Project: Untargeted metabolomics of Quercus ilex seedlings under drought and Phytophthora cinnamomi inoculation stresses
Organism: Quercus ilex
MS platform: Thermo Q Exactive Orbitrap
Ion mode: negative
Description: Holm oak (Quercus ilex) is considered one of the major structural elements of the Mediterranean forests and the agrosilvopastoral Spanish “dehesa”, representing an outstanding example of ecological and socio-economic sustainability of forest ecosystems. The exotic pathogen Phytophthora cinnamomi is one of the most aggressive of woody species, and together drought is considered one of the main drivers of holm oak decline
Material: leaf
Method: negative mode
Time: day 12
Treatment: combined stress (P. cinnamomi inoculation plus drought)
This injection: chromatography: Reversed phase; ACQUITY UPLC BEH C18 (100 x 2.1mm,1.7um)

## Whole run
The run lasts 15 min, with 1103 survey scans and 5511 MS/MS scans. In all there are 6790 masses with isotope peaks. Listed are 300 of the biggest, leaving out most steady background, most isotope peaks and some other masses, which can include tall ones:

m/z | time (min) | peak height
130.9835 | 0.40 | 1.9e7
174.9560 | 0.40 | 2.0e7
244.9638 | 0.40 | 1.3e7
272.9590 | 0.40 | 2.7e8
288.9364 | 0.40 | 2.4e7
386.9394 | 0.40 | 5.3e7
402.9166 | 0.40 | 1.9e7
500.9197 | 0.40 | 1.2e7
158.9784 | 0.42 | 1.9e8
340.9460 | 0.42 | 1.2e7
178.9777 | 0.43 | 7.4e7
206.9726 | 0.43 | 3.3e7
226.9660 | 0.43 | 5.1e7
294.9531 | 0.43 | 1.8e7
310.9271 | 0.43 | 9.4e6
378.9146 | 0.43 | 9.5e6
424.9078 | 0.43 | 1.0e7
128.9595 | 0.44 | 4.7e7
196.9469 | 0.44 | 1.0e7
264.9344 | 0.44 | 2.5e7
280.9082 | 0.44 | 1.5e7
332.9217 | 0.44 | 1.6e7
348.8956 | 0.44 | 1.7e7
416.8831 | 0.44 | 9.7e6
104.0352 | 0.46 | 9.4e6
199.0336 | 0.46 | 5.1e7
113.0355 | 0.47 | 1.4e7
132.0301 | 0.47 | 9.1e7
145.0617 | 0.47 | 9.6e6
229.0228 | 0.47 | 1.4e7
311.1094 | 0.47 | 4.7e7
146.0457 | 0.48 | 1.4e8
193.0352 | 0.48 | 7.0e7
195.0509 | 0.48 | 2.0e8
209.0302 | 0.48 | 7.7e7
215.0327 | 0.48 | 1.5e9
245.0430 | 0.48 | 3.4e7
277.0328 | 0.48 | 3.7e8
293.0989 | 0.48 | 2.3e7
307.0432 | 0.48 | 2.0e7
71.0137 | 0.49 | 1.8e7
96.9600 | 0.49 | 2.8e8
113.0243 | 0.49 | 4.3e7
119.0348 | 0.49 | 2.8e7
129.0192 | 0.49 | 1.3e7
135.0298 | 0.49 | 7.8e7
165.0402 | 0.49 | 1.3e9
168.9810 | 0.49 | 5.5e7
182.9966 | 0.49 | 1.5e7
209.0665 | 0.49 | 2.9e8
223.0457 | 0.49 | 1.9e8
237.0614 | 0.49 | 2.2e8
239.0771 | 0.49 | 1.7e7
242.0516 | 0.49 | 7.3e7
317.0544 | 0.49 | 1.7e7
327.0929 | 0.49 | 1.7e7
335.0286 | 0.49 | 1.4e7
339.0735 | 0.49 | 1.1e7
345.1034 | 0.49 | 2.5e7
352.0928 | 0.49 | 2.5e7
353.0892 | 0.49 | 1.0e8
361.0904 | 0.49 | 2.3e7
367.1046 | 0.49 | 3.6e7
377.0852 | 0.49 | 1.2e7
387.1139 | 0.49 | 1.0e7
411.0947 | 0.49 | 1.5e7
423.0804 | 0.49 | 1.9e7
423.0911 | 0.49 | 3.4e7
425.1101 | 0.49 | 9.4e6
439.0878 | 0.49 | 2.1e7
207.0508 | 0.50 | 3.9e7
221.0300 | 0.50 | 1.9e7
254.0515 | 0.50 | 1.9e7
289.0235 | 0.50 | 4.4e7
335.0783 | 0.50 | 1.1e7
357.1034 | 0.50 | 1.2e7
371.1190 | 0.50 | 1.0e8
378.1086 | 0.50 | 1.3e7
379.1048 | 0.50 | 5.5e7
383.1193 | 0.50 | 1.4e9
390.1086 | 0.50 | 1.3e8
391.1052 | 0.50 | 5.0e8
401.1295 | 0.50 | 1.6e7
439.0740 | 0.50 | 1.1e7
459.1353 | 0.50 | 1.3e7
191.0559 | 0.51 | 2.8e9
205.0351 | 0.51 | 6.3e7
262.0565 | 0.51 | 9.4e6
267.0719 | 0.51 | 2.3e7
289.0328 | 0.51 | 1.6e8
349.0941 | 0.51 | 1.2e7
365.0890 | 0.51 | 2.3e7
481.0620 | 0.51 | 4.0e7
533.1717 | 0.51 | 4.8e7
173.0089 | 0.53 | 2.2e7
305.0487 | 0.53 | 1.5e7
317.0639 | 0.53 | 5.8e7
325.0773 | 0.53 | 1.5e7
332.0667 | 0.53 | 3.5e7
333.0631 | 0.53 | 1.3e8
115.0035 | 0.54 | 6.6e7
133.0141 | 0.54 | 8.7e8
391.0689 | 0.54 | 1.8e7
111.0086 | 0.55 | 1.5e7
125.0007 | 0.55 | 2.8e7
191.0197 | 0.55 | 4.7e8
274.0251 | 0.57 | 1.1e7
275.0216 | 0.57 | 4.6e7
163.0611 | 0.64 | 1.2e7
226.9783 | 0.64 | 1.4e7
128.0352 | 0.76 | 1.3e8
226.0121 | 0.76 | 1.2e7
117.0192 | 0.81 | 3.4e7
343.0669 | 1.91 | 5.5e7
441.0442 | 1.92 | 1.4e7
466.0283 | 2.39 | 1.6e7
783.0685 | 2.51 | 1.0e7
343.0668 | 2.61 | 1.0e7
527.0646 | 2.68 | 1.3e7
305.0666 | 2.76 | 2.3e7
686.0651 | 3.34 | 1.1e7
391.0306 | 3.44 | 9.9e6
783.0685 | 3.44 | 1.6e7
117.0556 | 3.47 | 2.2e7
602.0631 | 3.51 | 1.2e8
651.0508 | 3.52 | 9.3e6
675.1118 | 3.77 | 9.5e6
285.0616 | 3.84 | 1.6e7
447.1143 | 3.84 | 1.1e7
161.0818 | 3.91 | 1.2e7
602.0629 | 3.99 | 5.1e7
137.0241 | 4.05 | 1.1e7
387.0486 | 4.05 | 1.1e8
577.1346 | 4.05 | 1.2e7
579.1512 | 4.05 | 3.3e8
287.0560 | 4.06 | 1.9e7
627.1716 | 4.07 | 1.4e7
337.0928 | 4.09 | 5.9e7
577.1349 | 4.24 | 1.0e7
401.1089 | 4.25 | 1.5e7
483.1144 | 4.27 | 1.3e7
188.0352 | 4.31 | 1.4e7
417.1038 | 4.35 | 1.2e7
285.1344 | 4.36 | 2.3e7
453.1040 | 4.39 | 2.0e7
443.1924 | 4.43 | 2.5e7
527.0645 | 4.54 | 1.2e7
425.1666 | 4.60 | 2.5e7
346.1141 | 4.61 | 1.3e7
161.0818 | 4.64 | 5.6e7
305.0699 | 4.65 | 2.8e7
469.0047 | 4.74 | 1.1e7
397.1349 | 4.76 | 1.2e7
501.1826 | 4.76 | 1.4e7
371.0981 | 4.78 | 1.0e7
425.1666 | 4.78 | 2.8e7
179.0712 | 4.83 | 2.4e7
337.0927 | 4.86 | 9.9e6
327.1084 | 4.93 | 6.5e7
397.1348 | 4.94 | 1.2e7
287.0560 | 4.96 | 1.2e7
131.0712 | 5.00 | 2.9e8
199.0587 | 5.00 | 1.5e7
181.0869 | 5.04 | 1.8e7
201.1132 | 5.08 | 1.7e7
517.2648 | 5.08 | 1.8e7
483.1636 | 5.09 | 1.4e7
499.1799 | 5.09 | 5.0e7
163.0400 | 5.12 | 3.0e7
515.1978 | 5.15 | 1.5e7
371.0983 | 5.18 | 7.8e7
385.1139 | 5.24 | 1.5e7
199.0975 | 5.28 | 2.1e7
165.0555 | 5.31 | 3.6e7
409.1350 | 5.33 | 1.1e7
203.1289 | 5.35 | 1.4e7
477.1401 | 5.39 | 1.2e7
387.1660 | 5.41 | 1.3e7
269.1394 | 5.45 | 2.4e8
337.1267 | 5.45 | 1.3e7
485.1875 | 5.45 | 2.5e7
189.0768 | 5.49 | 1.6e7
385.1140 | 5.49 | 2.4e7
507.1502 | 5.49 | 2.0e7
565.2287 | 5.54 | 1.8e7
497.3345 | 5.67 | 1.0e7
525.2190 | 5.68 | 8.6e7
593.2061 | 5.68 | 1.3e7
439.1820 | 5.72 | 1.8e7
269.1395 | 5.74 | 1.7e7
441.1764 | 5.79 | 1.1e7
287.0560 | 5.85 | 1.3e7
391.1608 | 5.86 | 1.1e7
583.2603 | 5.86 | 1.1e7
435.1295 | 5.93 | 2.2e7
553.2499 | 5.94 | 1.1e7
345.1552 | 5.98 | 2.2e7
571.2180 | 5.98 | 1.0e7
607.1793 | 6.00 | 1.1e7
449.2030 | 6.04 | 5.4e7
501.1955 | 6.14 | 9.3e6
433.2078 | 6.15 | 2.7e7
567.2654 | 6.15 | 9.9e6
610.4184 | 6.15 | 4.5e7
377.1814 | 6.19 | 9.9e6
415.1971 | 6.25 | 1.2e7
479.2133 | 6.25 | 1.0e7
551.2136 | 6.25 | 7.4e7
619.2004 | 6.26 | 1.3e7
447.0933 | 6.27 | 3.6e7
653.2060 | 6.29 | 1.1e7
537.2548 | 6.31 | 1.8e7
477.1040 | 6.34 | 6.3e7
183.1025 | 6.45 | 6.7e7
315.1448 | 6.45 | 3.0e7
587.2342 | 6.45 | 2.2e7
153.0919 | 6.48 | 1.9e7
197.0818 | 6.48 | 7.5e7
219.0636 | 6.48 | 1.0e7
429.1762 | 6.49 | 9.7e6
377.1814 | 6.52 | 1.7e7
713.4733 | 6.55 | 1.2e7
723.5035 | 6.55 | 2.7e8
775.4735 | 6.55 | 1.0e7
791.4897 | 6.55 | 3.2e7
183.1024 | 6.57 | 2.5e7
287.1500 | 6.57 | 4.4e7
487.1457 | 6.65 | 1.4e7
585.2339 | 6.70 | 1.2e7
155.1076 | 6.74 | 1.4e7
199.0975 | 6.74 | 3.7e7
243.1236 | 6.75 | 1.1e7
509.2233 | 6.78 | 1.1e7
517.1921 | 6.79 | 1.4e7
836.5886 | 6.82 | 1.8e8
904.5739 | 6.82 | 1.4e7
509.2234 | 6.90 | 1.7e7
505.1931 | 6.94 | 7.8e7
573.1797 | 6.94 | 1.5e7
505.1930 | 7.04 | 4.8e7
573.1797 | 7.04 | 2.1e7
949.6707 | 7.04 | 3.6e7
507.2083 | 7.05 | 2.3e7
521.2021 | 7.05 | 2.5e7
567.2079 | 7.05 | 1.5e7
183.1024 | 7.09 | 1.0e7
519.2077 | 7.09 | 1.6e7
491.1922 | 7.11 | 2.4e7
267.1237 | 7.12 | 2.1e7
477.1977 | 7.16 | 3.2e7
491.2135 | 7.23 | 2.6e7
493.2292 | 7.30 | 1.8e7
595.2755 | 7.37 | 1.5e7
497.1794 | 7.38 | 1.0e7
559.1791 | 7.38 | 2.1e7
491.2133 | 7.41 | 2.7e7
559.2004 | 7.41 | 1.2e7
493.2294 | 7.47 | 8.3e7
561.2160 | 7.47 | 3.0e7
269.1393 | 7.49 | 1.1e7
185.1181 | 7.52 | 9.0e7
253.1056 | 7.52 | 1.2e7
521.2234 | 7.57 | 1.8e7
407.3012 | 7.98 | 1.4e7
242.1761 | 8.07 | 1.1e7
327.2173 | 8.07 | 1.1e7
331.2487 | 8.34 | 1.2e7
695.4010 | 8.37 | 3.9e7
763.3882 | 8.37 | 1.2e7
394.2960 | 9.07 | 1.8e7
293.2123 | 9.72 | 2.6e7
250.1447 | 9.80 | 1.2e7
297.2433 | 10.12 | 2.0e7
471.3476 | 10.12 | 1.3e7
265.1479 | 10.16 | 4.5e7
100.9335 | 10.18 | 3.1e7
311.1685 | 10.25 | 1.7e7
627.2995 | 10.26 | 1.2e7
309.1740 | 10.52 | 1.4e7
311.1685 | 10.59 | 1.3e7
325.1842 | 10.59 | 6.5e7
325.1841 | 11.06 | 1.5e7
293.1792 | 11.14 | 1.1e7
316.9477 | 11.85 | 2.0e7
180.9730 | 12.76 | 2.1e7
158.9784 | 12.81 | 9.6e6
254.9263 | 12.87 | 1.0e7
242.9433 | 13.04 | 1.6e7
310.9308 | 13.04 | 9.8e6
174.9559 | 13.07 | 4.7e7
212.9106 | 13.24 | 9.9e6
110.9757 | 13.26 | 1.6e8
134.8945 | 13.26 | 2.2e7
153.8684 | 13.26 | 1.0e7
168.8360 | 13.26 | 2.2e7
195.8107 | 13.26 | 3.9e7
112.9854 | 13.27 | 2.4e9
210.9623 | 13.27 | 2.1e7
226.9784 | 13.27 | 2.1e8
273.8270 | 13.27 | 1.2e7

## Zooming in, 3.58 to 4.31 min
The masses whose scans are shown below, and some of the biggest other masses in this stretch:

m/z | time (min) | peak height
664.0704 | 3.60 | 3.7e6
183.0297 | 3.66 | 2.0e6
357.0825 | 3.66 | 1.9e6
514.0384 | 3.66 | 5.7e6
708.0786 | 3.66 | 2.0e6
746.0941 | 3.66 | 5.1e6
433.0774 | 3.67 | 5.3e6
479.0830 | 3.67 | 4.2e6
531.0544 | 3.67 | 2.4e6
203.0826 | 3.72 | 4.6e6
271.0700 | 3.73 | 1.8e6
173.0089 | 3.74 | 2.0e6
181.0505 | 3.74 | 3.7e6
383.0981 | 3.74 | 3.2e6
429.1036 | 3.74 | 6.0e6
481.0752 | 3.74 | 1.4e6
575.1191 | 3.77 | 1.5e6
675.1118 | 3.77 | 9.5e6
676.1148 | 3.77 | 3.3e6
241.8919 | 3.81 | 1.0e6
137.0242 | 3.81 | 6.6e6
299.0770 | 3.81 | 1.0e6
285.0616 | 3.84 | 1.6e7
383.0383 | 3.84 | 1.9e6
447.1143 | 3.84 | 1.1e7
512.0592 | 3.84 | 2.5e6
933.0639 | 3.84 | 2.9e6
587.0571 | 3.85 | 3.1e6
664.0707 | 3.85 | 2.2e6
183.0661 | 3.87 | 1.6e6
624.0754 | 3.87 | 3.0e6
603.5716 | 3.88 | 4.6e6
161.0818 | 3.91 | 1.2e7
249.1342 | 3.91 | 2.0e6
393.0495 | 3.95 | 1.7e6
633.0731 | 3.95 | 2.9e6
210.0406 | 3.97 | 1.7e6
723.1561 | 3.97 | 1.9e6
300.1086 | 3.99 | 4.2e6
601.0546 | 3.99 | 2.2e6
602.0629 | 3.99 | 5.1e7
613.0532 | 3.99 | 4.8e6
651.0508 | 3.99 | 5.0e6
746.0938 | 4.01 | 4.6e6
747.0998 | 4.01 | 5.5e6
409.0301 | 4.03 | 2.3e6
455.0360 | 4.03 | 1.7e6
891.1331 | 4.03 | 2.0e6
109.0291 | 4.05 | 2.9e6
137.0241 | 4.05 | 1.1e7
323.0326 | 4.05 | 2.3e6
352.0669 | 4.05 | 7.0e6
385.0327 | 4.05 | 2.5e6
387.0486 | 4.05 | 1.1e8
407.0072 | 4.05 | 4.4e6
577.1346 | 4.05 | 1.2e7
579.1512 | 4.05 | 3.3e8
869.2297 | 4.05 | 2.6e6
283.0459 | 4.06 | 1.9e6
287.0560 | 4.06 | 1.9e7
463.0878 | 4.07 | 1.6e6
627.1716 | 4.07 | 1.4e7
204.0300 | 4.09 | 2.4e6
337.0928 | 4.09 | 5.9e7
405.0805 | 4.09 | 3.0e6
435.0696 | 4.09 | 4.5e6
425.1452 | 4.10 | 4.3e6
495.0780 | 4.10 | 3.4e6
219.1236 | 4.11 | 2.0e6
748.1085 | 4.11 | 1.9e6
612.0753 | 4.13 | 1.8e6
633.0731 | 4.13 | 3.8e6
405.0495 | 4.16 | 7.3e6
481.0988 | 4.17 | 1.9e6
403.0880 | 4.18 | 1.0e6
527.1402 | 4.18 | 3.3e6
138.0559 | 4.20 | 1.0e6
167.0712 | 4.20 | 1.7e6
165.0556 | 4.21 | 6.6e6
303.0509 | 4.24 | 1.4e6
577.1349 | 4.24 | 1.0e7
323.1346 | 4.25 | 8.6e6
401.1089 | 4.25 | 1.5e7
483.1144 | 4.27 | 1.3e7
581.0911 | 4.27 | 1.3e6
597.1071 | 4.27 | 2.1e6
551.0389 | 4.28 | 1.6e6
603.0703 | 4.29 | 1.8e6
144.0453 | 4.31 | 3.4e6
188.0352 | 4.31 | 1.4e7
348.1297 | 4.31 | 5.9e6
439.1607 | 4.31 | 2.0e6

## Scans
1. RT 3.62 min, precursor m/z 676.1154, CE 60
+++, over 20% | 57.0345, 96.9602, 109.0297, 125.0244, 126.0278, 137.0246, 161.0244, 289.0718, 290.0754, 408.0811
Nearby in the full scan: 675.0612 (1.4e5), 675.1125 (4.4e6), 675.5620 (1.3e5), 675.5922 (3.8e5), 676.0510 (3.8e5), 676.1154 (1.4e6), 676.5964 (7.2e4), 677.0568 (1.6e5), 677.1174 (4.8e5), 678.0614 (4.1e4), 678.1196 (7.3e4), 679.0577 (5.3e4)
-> Low-mass fragments fit 125.0244 C6H5O3-, 109.0297 C6H5O2-, 57.0345 C3H5O-.

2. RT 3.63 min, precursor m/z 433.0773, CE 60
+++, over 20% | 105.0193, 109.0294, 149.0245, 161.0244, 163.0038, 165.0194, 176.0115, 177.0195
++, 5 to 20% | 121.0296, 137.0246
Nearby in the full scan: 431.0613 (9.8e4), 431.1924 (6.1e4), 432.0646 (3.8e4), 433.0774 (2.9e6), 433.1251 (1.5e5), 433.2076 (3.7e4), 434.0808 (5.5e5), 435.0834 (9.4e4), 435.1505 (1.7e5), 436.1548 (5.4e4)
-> C20H17O11-; most likely C20H18O11 as [M-H]-. No structure assigned.
Assigned peaks:
  177.0195 C9H5O4-
  165.0194 C8H5O4-
  161.0244 C9H5O3-
  149.0245 C8H5O3-
  137.0246 C7H5O3-
  121.0296 C7H5O2-
  109.0294 C6H5O2-
  105.0193 C3H5O4-

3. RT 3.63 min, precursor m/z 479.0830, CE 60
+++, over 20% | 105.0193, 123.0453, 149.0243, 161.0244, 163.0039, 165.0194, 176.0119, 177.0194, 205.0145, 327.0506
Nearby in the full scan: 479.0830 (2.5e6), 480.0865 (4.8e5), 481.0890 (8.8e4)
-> Comes out with scan 2, and together they fit one molecule, C20H18O11, as [M-H]- there and [M+HCOO]- here. So this ion is probably C21H19O13-.
Assigned peaks:
  327.0506 C17H11O7-
  177.0194 C9H5O4-
  165.0194 C8H5O4-
  161.0244 C9H5O3-
  149.0243 C8H5O3-
  123.0453 C7H7O2-
  105.0193 C3H5O4-

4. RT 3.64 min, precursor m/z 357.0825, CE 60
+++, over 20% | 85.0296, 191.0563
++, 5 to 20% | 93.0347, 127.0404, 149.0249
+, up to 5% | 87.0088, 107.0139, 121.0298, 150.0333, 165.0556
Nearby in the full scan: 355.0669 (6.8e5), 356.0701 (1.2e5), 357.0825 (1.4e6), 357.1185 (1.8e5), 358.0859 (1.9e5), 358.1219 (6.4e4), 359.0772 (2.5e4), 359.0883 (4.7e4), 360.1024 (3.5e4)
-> [M-H]- of C15H18O10; a weak lead is COc1cc(C(=O)OC2CC(O)(C(=O)O)CC(O)C2O)cc(O)c1O or something close to it. Likely class: Organooxygen compounds.
Assigned peaks:
  191.0563 C7H11O6-
  165.0556 C9H9O3-
  149.0249 C8H5O3-
  127.0404 C6H7O3-
  93.0347 C6H5O-
  85.0296 C4H5O2-
Chance of each structure for C15H18O10 [M-H]-:
  COc1cc(C(=O)OC2CC(O)(C(=O)O)CC(O)C2O)cc(O)c1O (0.21)
  other (0.79)

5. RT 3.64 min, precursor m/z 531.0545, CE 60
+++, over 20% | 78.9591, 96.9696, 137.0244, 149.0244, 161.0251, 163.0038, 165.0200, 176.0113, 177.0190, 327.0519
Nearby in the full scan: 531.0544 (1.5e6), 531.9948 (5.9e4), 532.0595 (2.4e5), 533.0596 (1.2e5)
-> No annotation.

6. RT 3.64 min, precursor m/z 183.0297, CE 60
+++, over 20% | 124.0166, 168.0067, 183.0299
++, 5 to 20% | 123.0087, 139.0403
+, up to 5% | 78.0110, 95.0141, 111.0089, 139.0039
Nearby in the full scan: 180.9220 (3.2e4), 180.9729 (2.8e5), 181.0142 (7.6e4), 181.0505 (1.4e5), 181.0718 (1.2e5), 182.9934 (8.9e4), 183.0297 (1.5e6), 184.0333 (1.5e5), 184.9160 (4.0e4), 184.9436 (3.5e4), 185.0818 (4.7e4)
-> The ion is C8H7O5-. Likely class: Benzene and substituted derivatives.
Assigned peaks:
  183.0299 precursor
  168.0067 C7H4O5-•
  139.0403 C7H7O3- (loss of CO2)
  124.0166 C6H4O3-•

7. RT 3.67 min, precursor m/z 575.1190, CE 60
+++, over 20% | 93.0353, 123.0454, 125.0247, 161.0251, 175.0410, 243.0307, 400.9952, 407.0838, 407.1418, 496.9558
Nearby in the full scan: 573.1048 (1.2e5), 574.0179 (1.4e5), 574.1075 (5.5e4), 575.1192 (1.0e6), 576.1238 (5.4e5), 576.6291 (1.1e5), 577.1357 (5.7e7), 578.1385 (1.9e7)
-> Best ion formula, uncertain: C30H23O12-.
Assigned peaks:
  243.0307 C13H7O5-
  175.0410 C10H7O3-
  161.0251 C9H5O3-
  125.0247 C6H5O3-
  123.0454 C7H7O2-
  93.0353 C6H5O-
Chance of each structure:
  O=C1C=C2c3c(cc(O)c4c3OC(c3ccc(O)c(O)c3)C(O)C4)OC23CC1(O)OC1Cc2c(O)cc(O)cc2OC13 as [M-H]- (0.34)
  Procyanidin, Oc1cc(O)c2c(c1)OC(c1ccc(O)c(O)c1)C(OC1(c3ccc(O)c(O)c3)Oc3cc(O)cc(O)c3C(O)C1O)C2 as [M-H-H2O]- (0.09)
  O=C1C=C2c3c(cc(O)c4c3OC(c3ccc(O)c(O)c3)C(O)C4)OC2(C2Oc3cc(O)cc(O)c3CC2O)CC1=O as [M-H]- (0.04)
  Oc1cc(O)c2c(c1)OC1(c3ccc(O)c(O)c3)c3c(cc4c(c3O)CC(O)C(c3ccc(O)c(O)c3)O4)OC2C1O as [M-H]- (0.04)
  other (0.49)

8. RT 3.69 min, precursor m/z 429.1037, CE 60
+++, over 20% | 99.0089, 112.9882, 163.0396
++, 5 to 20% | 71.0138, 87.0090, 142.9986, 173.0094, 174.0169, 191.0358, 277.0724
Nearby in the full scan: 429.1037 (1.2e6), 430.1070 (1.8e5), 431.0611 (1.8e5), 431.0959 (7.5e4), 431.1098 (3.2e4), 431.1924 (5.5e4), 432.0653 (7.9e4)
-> The ion is C18H21O12-.
Assigned peaks:
  277.0724 C14H13O6-
  191.0358 C10H7O4-
  174.0169 C6H6O6-•
  173.0094 C6H5O6-
  163.0396 C9H7O3-
  142.9986 C5H3O5-
  112.9882 C4HO4-
  99.0089 C4H3O3-
  87.0090 C3H3O3-
  71.0138 C3H3O2-

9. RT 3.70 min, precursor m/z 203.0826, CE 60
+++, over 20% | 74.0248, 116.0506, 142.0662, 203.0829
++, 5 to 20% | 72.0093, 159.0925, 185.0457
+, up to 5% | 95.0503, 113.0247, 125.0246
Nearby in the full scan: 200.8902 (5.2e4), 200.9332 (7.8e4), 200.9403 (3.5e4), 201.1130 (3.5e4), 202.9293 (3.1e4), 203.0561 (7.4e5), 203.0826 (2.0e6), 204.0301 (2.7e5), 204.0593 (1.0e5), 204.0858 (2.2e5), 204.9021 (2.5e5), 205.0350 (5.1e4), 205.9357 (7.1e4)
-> Level 2: Tryptophan | C11H12N2O2 | [M-H]- | NC(Cc1c[nH]c2ccccc12)C(=O)O Regioisomers cannot be ruled out by MS2. Class: Organoheterocyclic compounds / Indoles and derivatives.
Assigned peaks:
  203.0829 precursor
  159.0925 C10H11N2- (loss of CO2)
  142.0662 C10H8N- (loss of CH3NO2)
  116.0506 C8H6N- (piece *c1c[nH]c2ccccc12)
  74.0248 C2H4NO2- glycinate
  72.0093 C2H2NO2-

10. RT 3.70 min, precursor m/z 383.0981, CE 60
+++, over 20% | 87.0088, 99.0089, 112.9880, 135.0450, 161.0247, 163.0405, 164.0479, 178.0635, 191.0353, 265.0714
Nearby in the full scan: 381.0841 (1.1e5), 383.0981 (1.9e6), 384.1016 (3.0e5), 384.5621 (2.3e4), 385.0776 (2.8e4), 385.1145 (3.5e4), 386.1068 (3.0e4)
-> C17H19O10-; most likely C17H20O10 as [M-H]-. No structure assigned.
Assigned peaks:
  265.0714 C13H13O6-
  191.0353 C10H7O4-
  178.0635 C10H10O3-•
  164.0479 C9H8O3-•
  163.0405 C9H7O3-
  161.0247 C9H5O3-
  135.0450 C8H7O2-
  112.9880 C4HO4-
  99.0089 C4H3O3-
  87.0088 C3H3O3-
Chance of each structure for C17H20O10 [M-H]-:
  COc1cc(C=CC(=O)C(=O)C(O)C(O)C(O)C(=O)CO)cc(OC)c1O (in silico) (0.09)
  6-O-sinapoyl-glucono-1,5-lactone, COc1cc(C=CC(=O)OCC2OC(=O)C(O)C(O)C2O)cc(OC)c1O (0.04)
  other (0.87)

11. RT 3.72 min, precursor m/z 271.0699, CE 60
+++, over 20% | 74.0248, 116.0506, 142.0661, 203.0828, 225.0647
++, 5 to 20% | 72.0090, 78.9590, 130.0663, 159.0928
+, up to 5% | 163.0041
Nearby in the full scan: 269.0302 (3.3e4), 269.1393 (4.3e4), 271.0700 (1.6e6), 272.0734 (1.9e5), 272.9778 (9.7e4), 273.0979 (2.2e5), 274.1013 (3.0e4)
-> Comes out with scan 9, and together they fit one molecule, C11H12N2O2, as [M-H]- there and [M-H+HCOONa]- here. That would make the ion C12H12N2NaO4-.
Assigned peaks:
  225.0647 C11H10N2NaO2- (loss of CH2O2)
  203.0828 C11H11N2O2- (loss of CHNaO2)
  159.0928 C10H11N2-
  142.0661 C10H8N-
  130.0663 C9H8N-
  116.0506 C8H6N-
  74.0248 C2H4NO2-
  72.0090 C2H2NO2-

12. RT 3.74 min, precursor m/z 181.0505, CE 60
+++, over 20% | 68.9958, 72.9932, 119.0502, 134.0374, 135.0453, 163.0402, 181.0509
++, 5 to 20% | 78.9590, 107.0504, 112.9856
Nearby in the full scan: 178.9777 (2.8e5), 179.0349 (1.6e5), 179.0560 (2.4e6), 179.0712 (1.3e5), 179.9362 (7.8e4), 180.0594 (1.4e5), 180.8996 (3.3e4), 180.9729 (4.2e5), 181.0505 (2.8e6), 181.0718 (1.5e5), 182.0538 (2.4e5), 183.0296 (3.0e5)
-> [M-H]-, C9H10O4, O=C(O)C(O)Cc1ccc(O)cc1, Hydroxyphenyllactic acid [level 2] The spectrum does not separate it from 4-Hydroxyphenyllactic acid (CC(O)(C(=O)O)c1ccc(O)cc1). Compound class: Phenylpropanoids and polyketides > Phenylpropanoic acids.
Assigned peaks:
  181.0509 precursor
  163.0402 C9H7O3- (loss of H2O)
  135.0453 C8H7O2- (loss of CH2O2)
  134.0374 C8H6O2-•
  119.0502 C8H7O- (loss of CH2O3)
  107.0504 C7H7O- (loss of C2H2O3)
  72.9932 C2HO3-

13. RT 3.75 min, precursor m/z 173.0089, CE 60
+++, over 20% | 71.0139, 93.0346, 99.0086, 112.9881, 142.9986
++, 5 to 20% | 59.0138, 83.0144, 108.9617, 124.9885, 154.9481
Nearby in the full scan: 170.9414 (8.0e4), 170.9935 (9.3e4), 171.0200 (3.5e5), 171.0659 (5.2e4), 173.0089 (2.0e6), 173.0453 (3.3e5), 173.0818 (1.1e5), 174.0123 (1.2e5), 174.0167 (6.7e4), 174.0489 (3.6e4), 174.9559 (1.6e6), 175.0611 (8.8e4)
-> Comes out with scan 8, which has this ion among its fragments, so it may be a piece formed before the scan. From this scan alone: Tentative: Dehydroascorbic acid (C6H6O6, [M-H]-), O=C1OC(C(O)CO)C(=O)C1=O, or a close isomer. Compound class: Lactones.
Assigned peaks:
  142.9986 C5H3O5- (loss of CH2O)
  112.9881 C4HO4- (loss of C2H4O2)
  99.0086 C4H3O3- (loss of C2H2O3)
  83.0144 C4H3O2- (loss of C2H2O4)
  71.0139 C3H3O2-
  59.0138 C2H3O2-

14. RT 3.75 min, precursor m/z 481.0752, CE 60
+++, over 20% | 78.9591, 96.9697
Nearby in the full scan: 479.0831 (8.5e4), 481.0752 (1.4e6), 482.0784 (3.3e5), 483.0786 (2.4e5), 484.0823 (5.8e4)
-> Likely inorganic or metal-containing ion.

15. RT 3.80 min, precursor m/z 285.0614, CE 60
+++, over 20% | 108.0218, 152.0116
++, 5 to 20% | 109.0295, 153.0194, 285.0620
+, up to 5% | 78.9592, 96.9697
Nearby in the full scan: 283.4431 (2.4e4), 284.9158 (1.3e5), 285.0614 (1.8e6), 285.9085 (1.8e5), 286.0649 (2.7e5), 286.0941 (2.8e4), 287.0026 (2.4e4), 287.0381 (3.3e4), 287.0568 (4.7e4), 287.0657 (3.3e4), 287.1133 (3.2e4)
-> The ion is C12H13O8-.
Assigned peaks:
  285.0620 precursor
  153.0194 C7H5O4-
  152.0116 C7H4O4-•
  109.0295 C6H5O2-
  108.0218 C6H4O2-•

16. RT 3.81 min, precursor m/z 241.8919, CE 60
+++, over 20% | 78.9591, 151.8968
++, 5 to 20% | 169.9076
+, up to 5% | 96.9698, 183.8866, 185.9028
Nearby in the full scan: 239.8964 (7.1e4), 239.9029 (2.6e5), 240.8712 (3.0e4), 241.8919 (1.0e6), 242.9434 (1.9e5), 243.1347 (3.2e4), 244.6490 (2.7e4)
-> Likely inorganic or metal-containing ion.

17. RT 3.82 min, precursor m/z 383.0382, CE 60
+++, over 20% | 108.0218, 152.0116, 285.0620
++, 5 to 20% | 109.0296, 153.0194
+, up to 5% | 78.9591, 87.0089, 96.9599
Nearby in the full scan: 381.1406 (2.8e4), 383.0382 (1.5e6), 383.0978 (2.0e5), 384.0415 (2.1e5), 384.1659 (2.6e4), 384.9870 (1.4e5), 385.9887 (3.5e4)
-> Formula C12H17O12P ([M-H]-), rings plus double bonds: 5. No structure assigned.
Assigned peaks:
  285.0620 C12H13O8- (loss of H3PO4)
  153.0194 C7H5O4-
  152.0116 C7H4O4-•
  109.0296 C6H5O2-
  108.0218 C6H4O2-•
  78.9591 O3P-

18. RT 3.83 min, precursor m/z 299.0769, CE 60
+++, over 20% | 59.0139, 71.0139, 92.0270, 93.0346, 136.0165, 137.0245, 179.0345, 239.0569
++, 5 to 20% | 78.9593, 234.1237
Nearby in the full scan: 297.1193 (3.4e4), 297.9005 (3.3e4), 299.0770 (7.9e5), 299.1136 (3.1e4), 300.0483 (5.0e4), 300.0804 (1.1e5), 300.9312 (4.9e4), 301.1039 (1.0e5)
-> The ion is C13H15O8-.
Assigned peaks:
  239.0569 C11H11O6- (loss of C2H4O2)
  179.0345 C9H7O4-
  137.0245 C7H5O3-
  136.0165 C7H4O3-•
  93.0346 C6H5O-
  92.0270 C6H4O-•
  71.0139 C3H3O2-
  59.0139 C2H3O2-

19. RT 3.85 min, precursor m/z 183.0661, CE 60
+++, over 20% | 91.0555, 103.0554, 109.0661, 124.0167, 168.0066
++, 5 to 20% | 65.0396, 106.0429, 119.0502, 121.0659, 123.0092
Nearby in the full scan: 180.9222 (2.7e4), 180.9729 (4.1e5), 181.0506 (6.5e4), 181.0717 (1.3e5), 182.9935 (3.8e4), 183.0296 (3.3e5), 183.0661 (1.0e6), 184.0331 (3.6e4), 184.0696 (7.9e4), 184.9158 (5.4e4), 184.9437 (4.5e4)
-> C9H11O4-; most likely C9H12O4 as [M-H]-. No structure assigned.
Assigned peaks:
  124.0167 C6H4O3-•
  121.0659 C8H9O- (loss of CH2O3)
  119.0502 C8H7O- (loss of CH2O2 + H2O)
  109.0661 C7H9O- (loss of C2H2O3)
  106.0429 C7H6O-•
  103.0554 C8H7- (loss of CH4O4)
  91.0555 C7H7- (loss of C2H4O4)
  65.0396 C5H5-

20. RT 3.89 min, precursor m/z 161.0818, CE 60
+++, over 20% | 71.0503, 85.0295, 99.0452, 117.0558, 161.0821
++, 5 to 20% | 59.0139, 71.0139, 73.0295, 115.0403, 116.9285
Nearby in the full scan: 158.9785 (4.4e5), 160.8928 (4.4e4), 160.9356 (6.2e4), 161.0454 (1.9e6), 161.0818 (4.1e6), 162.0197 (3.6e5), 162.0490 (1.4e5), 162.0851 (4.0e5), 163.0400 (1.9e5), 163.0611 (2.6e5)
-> The ion is C7H13O4-.
Assigned peaks:
  161.0821 precursor
  117.0558 C5H9O3- (loss of C2H4O)
  115.0403 C5H7O3- (loss of C2H6O)
  99.0452 C5H7O2- (loss of C2H6O2)
  85.0295 C4H5O2- (loss of C3H8O2)
  73.0295 C3H5O2- (loss of C4H8O2)
  71.0503 C4H7O- (loss of C3H6O3)
  71.0139 C3H3O2- (loss of C4H10O2)
  59.0139 C2H3O2-

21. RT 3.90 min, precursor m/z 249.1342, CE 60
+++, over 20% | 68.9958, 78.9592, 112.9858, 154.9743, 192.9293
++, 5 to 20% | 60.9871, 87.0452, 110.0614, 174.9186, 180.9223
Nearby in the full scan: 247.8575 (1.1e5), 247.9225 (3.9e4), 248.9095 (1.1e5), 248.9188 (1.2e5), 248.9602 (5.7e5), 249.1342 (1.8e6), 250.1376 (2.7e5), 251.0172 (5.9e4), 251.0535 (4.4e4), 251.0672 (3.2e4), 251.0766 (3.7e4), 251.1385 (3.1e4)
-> Low-mass fragments fit 110.0614 C6H8NO-, 87.0452 C4H7O2-.

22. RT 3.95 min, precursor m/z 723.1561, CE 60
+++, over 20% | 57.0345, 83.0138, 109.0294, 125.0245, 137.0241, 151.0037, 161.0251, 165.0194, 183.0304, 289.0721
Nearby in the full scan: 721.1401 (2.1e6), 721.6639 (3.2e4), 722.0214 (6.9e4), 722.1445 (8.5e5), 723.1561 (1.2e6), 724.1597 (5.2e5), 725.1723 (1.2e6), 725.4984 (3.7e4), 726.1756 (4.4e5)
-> Best ion formula, uncertain: C35H31O17-.
Assigned peaks:
  289.0721 C15H13O6-
  183.0304 C8H7O5-
  165.0194 C8H5O4-
  161.0251 C9H5O3-
  137.0241 C7H5O3-
  125.0245 C6H5O3-
  109.0294 C6H5O2-
  83.0138 C4H3O2-
  57.0345 C3H5O-

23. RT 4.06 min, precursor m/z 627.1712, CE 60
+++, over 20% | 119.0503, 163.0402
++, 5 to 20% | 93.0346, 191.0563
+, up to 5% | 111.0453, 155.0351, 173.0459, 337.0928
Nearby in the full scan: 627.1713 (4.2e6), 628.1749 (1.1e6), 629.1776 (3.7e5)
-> Best ion formula, uncertain: C31H31O14-.
Assigned peaks:
  191.0563 C7H11O6-
  163.0402 C9H7O3-
  119.0503 C8H7O-
  93.0346 C6H5O-

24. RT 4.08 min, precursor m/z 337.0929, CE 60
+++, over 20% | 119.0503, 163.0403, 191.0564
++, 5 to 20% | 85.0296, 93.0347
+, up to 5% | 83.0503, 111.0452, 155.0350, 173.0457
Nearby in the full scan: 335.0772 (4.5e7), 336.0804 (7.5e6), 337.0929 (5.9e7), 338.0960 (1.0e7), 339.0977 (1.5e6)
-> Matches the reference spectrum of 1,3,4-trihydroxy-5-[(E)-3-(4-hydroxyphenyl)prop-2-enoyl]oxycyclohexane-1-carboxylic acid. Formula C16H18O8, ion [M-H]-, structure O=C(C=Cc1ccc(O)cc1)OC1CC(O)(C(=O)O)CC(O)C1O. (Organic oxygen compounds > Organooxygen compounds).
Assigned peaks:
  191.0564 C7H11O6- quinate
  173.0457 C7H9O5- (piece *C1CC(O)(C(=O)O)CC(O)C1O)
  163.0403 C9H7O3- coumarate
  155.0350 C7H7O4-
  119.0503 C8H7O- (piece *C=Cc1ccc(O)cc1)
  111.0452 C6H7O2-
  93.0347 C6H5O- (piece *c1ccc(O)cc1)
  85.0296 C4H5O2-
  83.0503 C5H7O-

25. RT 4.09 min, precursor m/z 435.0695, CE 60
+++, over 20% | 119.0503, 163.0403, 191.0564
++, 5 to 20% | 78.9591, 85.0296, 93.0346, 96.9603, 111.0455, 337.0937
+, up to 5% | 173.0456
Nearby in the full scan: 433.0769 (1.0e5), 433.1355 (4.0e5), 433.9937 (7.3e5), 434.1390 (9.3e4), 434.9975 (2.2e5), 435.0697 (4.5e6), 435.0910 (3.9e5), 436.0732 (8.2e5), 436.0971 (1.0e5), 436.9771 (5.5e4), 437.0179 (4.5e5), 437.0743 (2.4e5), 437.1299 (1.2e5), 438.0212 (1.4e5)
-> Ion C16H20O12P-; neutral C16H21O12P, RDBE 7; structure open.
Assigned peaks:
  337.0937 C16H17O8- (loss of H3PO4)
  191.0564 C7H11O6-
  173.0456 C7H9O5-
  163.0403 C9H7O3-
  119.0503 C8H7O-
  111.0455 C6H7O2-
  93.0346 C6H5O-
  85.0296 C4H5O2-
  78.9591 O3P-

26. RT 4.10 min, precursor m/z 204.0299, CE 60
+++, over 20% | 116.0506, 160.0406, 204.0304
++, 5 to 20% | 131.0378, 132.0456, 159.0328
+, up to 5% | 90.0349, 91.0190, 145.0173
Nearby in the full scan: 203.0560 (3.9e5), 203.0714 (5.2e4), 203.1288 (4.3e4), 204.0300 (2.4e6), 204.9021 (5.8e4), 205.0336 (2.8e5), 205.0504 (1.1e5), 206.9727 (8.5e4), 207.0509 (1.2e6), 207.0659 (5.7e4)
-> C10H6NO4-; most likely C10H7NO4 as [M-H]-. No structure assigned.
Assigned peaks:
  204.0304 precursor
  160.0406 C9H6NO2- (loss of CO2)
  159.0328 C9H5NO2-•
  132.0456 C8H6NO- (loss of C2O3)
  116.0506 C8H6N- (loss of C2O4)

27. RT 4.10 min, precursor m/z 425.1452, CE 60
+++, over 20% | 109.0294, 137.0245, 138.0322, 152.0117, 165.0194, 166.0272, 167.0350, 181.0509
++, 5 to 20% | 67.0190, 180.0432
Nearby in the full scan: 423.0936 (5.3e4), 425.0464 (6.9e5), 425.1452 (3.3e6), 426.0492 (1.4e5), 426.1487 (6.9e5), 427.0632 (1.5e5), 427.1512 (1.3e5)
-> The ion is C20H25O10-.
Assigned peaks:
  181.0509 C9H9O4-
  180.0432 C9H8O4-•
  167.0350 C8H7O4-
  166.0272 C8H6O4-•
  165.0194 C8H5O4-
  152.0117 C7H4O4-•
  138.0322 C7H6O3-•
  137.0245 C7H5O3-
  109.0294 C6H5O2-
  67.0190 C4H3O-

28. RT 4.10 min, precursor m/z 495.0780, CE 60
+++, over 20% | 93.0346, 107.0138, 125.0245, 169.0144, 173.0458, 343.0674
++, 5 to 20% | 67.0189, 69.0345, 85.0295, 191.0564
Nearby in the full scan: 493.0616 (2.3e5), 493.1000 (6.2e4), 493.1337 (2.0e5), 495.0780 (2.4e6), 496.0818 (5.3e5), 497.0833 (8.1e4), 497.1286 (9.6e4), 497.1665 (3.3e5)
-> 3,4-di-O-galloylquinic acid, C21H20O14, [M-H]-, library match (level 2). SMILES O=C(OC1CC(O)(C(=O)O)CC(O)C1OC(=O)c1cc(O)c(O)c(O)c1)c1cc(O)c(O)c(O)c1 A positional isomer or stereoisomer could give the same spectrum.
Assigned peaks:
  191.0564 C7H11O6- quinate
  173.0458 C7H9O5-
  169.0144 C7H5O5- gallate
  125.0245 C6H5O3- (piece *c1cc(O)c(O)c(O)c1)
  93.0346 C6H5O-
  85.0295 C4H5O2-
  69.0345 C4H5O-
  67.0189 C4H3O-

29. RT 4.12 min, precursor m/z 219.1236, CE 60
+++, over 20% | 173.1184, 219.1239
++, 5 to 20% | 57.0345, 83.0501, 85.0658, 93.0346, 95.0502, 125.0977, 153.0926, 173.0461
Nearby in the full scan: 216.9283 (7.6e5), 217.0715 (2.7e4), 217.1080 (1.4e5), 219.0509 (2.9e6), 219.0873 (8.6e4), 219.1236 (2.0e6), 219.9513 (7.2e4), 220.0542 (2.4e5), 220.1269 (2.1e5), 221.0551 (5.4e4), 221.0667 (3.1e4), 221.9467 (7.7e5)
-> The ion is C10H19O5-.
Assigned peaks:
  219.1239 precursor
  173.1184 C9H17O3- (loss of CH2O2)
  153.0926 C9H13O2-
  125.0977 C8H13O- (loss of C2H6O4)
  95.0502 C6H7O-
  93.0346 C6H5O-
  85.0658 C5H9O-
  83.0501 C5H7O-
  57.0345 C3H5O-

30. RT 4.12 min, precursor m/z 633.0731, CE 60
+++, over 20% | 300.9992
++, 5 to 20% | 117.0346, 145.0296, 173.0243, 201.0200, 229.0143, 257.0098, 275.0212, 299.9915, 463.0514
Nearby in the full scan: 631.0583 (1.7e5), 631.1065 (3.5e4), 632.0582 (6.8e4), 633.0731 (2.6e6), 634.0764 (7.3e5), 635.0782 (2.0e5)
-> C27H21O18-; most likely C27H22O18 as [M-H]-. No structure assigned. Likely class: Tannins.
Assigned peaks:
  463.0514 C20H15O13-
  145.0296 C9H5O2-
  117.0346 C8H5O-

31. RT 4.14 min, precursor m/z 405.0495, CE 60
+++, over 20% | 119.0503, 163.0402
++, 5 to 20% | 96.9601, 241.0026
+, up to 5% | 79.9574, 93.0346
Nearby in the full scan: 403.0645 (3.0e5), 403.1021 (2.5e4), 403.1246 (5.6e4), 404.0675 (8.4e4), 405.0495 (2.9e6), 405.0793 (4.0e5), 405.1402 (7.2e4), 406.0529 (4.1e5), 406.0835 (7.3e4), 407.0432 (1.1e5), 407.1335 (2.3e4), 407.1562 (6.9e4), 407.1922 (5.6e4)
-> C15H17O11S-; most likely C15H18O11S as [M-H]-. No structure assigned.
Assigned peaks:
  241.0026 C6H9O8S-
  163.0402 C9H7O3-
  119.0503 C8H7O-
  96.9601 HO4S-
  93.0346 C6H5O-
Chance of each structure for C15H18O11S [M-H]-:
  O=C(O)C=Cc1ccc(OC2OC(CO)C(O)C(O)C2OS(=O)(=O)O)cc1 (in silico) (0.06)
  O=C(O)C=Cc1ccccc1OC1OC(CO)C(O)C(O)C1OS(=O)(=O)O (in silico) (0.06)
  O=C(C=Cc1ccc(O)cc1)OC1OC(CO)C(O)C(O)C1OS(=O)(=O)O (0.05)
  other (0.83)

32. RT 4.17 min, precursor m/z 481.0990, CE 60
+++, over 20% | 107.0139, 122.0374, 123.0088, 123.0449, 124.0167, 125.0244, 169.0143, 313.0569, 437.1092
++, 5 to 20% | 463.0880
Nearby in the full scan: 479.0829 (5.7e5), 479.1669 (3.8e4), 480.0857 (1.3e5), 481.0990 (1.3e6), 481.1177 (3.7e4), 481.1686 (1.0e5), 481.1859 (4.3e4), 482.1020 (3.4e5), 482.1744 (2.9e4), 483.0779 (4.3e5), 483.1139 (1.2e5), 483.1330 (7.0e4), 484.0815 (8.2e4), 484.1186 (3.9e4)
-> The ion is C21H21O13-. Likely class: Organooxygen compounds.
Assigned peaks:
  463.0880 C21H19O12- (loss of H2O)
  437.1092 C20H21O11- (loss of CO2)
  313.0569 C13H13O9-
  169.0143 C7H5O5-
  125.0244 C6H5O3-
  124.0167 C6H4O3-•
  123.0449 C7H7O2-
  122.0374 C7H6O2-•

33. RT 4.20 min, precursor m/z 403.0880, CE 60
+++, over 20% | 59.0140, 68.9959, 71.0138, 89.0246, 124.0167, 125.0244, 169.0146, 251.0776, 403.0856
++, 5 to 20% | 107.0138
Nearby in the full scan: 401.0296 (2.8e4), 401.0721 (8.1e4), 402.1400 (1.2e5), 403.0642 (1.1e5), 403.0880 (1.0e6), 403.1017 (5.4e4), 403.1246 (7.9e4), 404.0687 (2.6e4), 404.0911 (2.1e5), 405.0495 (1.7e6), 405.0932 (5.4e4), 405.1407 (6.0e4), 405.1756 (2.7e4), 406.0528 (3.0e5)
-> C16H19O12-; most likely C16H20O12 as [M-H]-. No structure assigned. Likely class: Benzene and substituted derivatives.
Assigned peaks:
  403.0856 precursor
  251.0776 C9H15O8-
  169.0146 C7H5O5-
  125.0244 C6H5O3-
  124.0167 C6H4O3-•
  89.0246 C3H5O3-
  71.0138 C3H3O2-
  59.0140 C2H3O2-
Chance of each structure for C16H20O12 [M-H]-:
  CC(OC1OC(COC(=O)c2cc(O)c(O)c(O)c2)C(O)C(O)C1O)C(=O)O (in silico) (0.12)
  other (0.88)

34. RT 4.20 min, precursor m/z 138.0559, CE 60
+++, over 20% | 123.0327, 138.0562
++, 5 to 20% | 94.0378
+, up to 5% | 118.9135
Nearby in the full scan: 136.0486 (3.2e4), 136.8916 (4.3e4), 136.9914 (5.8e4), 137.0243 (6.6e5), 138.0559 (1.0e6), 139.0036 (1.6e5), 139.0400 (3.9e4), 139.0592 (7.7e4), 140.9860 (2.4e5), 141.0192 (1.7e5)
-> C7H8NO2-; most likely C7H9NO2 as [M-H]-. No structure assigned.
Assigned peaks:
  138.0562 precursor
  123.0327 C6H5NO2-•

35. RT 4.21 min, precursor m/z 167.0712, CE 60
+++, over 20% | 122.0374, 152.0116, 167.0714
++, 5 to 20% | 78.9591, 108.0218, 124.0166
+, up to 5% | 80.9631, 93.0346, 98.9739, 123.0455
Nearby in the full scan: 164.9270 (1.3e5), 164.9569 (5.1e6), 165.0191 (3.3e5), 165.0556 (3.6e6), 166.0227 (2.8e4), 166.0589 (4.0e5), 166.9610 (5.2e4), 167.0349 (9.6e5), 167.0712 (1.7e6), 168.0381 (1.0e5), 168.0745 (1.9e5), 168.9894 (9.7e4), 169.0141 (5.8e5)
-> C9H11O3-; most likely C9H12O3 as [M-H]-. No structure assigned.
Assigned peaks:
  167.0714 precursor
  124.0166 C6H4O3-•
  123.0455 C7H7O2- (loss of C2H4O)
  122.0374 C7H6O2-•
  108.0218 C6H4O2-•
  93.0346 C6H5O- (loss of C3H6O2)
Chance of each structure for C9H12O3 [M-H]-:
  4-(3-hydroxypropyl)benzene-1,2-diol, OCCCc1ccc(O)c(O)c1 (0.48)
  other (0.52)

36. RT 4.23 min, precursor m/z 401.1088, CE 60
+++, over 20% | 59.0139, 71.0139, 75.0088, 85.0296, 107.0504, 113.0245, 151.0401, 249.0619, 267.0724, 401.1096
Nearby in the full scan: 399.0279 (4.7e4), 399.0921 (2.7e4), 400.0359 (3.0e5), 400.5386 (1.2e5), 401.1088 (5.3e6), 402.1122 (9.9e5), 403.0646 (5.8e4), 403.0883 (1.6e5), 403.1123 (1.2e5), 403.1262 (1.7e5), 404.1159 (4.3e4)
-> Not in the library, but it fragments like 6-(3-benzoyloxy-2-hydroxypropoxy)-3,4,5-trihydroxyoxane-2-carboxylic acid (O=C(OCC(O)COC1OC(C(=O)O)C(O)C(O)C1O)c1ccccc1) offset by +30.0106 = +CH2O. Formula C17H22O11, [M-H]-. Treat the relationship as a lead only.
Assigned peaks:
  401.1096 precursor
  249.0619 C9H13O8-
  151.0401 C8H7O3-
  113.0245 C5H5O3-
  85.0296 C4H5O2-
  75.0088 C2H3O3-
  71.0139 C3H3O2-
  59.0139 C2H3O2-

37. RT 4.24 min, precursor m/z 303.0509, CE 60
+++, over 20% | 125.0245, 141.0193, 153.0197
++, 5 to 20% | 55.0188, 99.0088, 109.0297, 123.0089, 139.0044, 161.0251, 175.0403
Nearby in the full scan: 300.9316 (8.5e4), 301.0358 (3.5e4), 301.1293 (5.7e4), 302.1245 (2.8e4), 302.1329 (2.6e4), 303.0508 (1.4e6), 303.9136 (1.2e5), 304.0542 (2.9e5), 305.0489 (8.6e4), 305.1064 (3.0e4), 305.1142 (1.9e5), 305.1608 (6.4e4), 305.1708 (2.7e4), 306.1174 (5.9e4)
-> The ion is C15H11O7-.
Assigned peaks:
  175.0403 C10H7O3-
  161.0251 C9H5O3-
  153.0197 C7H5O4-
  141.0193 C6H5O4-
  125.0245 C6H5O3-
  109.0297 C6H5O2-
  99.0088 C4H3O3-
  55.0188 C3H3O-

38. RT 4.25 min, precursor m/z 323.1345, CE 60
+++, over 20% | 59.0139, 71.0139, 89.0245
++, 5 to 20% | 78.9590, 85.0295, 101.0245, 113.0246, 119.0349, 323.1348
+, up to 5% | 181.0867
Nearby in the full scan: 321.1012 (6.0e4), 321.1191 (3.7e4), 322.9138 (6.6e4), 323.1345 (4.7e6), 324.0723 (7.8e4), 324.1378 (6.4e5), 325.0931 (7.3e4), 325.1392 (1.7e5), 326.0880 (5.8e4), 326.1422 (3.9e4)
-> The ion is C13H23O9-.
Assigned peaks:
  323.1348 precursor
  181.0867 C10H13O3-
  119.0349 C4H7O4-
  113.0246 C5H5O3-
  101.0245 C4H5O3-
  89.0245 C3H5O3-
  85.0295 C4H5O2-
  71.0139 C3H3O2-
  59.0139 C2H3O2-

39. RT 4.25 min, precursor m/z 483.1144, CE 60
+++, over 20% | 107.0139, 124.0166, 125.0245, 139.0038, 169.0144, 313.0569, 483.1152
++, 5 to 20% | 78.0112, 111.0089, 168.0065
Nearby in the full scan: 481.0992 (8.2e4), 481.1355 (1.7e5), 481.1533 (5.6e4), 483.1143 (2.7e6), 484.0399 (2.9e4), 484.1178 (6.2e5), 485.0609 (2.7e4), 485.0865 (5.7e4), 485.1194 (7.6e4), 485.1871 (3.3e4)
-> The ion is C21H23O13-. Likely class: Organooxygen compounds.
Assigned peaks:
  483.1152 precursor
  313.0569 C13H13O9-
  169.0144 C7H5O5-
  168.0065 C7H4O5-•
  125.0245 C6H5O3-
  124.0166 C6H4O3-•
  111.0089 C5H3O3-

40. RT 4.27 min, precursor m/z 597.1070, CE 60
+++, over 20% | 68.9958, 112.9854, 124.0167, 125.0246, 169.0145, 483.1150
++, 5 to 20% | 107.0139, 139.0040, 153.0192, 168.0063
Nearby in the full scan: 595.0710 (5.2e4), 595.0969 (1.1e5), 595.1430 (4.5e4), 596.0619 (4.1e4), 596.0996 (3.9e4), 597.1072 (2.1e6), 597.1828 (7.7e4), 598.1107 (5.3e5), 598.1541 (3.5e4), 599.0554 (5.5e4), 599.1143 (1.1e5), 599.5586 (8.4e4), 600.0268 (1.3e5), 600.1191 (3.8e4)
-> The ion is C23H24F3O15-. Likely class: Organooxygen compounds. Another ion of the same compound would help confirm this.
Assigned peaks:
  169.0145 C7H5O5-
  168.0063 C7H4O5-•
  153.0192 C7H5O4-
  125.0246 C6H5O3-
  124.0167 C6H4O3-•
  112.9854 C2F3O2-
  68.9958 CF3-

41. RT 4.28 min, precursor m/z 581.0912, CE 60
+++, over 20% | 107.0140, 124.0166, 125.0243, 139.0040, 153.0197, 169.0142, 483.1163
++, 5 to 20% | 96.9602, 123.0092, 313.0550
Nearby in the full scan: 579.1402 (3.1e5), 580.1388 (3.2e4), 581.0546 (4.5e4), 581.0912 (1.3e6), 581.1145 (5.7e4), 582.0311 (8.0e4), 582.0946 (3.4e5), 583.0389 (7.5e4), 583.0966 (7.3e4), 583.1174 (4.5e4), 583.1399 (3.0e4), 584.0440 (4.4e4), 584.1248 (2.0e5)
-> Low-mass fragments fit 125.0243 C6H5O3-.

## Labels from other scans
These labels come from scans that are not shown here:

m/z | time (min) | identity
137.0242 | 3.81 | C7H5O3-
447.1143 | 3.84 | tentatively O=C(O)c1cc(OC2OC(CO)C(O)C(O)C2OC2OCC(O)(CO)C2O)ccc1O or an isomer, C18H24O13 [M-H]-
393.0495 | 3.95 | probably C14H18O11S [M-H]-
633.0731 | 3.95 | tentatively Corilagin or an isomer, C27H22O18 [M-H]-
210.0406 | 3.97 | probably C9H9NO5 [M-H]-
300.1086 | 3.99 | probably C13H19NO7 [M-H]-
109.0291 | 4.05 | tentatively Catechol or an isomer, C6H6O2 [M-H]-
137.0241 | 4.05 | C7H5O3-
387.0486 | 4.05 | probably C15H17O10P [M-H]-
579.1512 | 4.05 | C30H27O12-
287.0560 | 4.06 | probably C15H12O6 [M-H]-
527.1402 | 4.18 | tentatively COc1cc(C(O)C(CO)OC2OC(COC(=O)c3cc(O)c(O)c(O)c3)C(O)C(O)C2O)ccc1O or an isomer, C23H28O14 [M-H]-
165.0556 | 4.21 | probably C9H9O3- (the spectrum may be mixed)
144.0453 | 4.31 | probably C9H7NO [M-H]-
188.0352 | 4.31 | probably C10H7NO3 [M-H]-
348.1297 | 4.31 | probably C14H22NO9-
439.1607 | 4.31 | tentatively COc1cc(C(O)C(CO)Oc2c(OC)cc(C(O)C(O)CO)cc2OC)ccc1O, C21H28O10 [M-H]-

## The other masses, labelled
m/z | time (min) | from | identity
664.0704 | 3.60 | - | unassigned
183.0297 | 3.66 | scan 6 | C8H7O5-
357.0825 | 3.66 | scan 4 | tentatively COc1cc(C(=O)OC2CC(O)(C(=O)O)CC(O)C2O)cc(O)c1O or an isomer, C15H18O10 [M-H]-
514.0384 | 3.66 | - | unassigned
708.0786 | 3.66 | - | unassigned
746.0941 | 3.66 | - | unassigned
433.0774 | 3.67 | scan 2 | probably C20H18O11 [M-H]-
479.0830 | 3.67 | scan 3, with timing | probably [M+HCOO]- of the molecule that gives 433.0774 (C20H18O11)
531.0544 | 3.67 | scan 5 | unassigned
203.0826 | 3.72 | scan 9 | putatively Tryptophan, C11H12N2O2 [M-H]-
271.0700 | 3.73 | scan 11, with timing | probably [M-H+HCOONa]- of the molecule that gives 203.0826 (putatively Tryptophan)
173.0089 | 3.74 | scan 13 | tentatively Dehydroascorbic acid or an isomer, C6H6O6 [M-H]-
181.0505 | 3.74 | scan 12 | putatively Hydroxyphenyllactic acid or an isomer, C9H10O4 [M-H]-
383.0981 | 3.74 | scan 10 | probably C17H20O10 [M-H]-
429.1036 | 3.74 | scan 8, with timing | probably [M+HCOO]- of the molecule that gives 383.0981 (C17H20O10)
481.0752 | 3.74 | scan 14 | probably an inorganic or metal-containing ion
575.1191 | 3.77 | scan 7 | tentatively C30H23O12-
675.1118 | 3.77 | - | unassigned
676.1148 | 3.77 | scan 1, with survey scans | probably an isotope peak of 675.1118
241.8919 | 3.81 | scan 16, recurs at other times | probably an inorganic or metal-containing ion (perhaps background, or a peak's tail)
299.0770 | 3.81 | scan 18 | C13H15O8-
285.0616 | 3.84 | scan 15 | C12H13O8-
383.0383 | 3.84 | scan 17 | probably C12H17O12P [M-H]-
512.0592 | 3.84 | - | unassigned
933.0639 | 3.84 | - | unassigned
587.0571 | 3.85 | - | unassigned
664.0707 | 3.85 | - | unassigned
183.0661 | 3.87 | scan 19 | probably C9H12O4 [M-H]-
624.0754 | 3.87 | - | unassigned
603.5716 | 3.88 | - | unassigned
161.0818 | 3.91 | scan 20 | C7H13O4-
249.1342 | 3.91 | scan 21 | unassigned
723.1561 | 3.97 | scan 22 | tentatively C35H31O17-
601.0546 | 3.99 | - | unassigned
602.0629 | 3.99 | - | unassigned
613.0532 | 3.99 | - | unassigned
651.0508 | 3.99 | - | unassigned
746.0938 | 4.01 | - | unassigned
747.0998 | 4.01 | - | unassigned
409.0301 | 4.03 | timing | probably [M+Na-2H]- of the molecule that gives 387.0486 (C15H17O10P)
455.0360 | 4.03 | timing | probably [M-H+HCOONa]- of the molecule that gives 387.0486 (C15H17O10P)
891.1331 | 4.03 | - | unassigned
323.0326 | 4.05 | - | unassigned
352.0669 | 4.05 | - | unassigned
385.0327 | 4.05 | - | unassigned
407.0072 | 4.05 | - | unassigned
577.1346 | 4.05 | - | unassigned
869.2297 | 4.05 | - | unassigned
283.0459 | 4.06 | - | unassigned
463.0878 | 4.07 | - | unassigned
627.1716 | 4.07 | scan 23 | tentatively C31H31O14-
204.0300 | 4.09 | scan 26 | probably C10H7NO4 [M-H]-
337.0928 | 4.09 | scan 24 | putatively 1,3,4-trihydroxy-5-[(E)-3-(4-hydroxyphenyl)prop-2-enoyl]oxycyclohexane-1-carboxylic acid, C16H18O8 [M-H]-
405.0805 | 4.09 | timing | probably [M-H+HCOONa]- of the molecule that gives 337.0928 (C16H18O8)
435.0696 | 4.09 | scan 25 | C16H20O12P-
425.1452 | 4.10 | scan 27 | C20H25O10-
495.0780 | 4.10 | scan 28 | putatively 3,4-di-O-galloylquinic acid, C21H20O14 [M-H]-
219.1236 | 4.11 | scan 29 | C10H19O5-
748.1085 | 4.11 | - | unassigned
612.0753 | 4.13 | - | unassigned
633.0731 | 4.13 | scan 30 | probably C27H22O18 [M-H]-
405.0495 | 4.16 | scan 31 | probably C15H18O11S [M-H]-
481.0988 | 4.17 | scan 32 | C21H21O13-
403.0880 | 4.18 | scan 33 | probably C16H20O12 [M-H]-
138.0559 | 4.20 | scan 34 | probably C7H9NO2 [M-H]-
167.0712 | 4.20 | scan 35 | probably C9H12O3 [M-H]-
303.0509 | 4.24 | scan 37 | C15H11O7-
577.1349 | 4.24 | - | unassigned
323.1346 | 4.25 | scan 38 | C13H23O9-
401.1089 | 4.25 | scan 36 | probably C17H22O11 [M-H]-
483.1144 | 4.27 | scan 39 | C21H23O13-
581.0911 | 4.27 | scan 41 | unassigned
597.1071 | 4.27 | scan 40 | probably C23H24F3O15-
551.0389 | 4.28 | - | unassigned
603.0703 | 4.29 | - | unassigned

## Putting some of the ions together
- At 3.67 min, 2 masses probably come from one molecule, C20H18O11: 433.0774 [M-H]- and 479.0830 [M+HCOO]-.
- At 3.72 min, 2 masses probably come from one molecule, putatively Tryptophan (C11H12N2O2): 203.0826 [M-H]- and 271.0700 [M-H+HCOONa]-.
- At 3.74 min, 2 masses probably come from one molecule, C17H20O10: 383.0981 [M-H]- and 429.1036 [M+HCOO]-.
- At 4.05 min, 3 masses probably come from one molecule, C15H17O10P: 387.0486 [M-H]-, 409.0301 [M+Na-2H]- and 455.0360 [M-H+HCOONa]-.
- At 4.09 min, 2 masses probably come from one molecule, putatively 1,3,4-trihydroxy-5-[(E)-3-(4-hydroxyphenyl)prop-2-enoyl]oxycyclohexane-1-carboxylic acid (C16H18O8): 337.0928 [M-H]- and 405.0805 [M-H+HCOONa]-.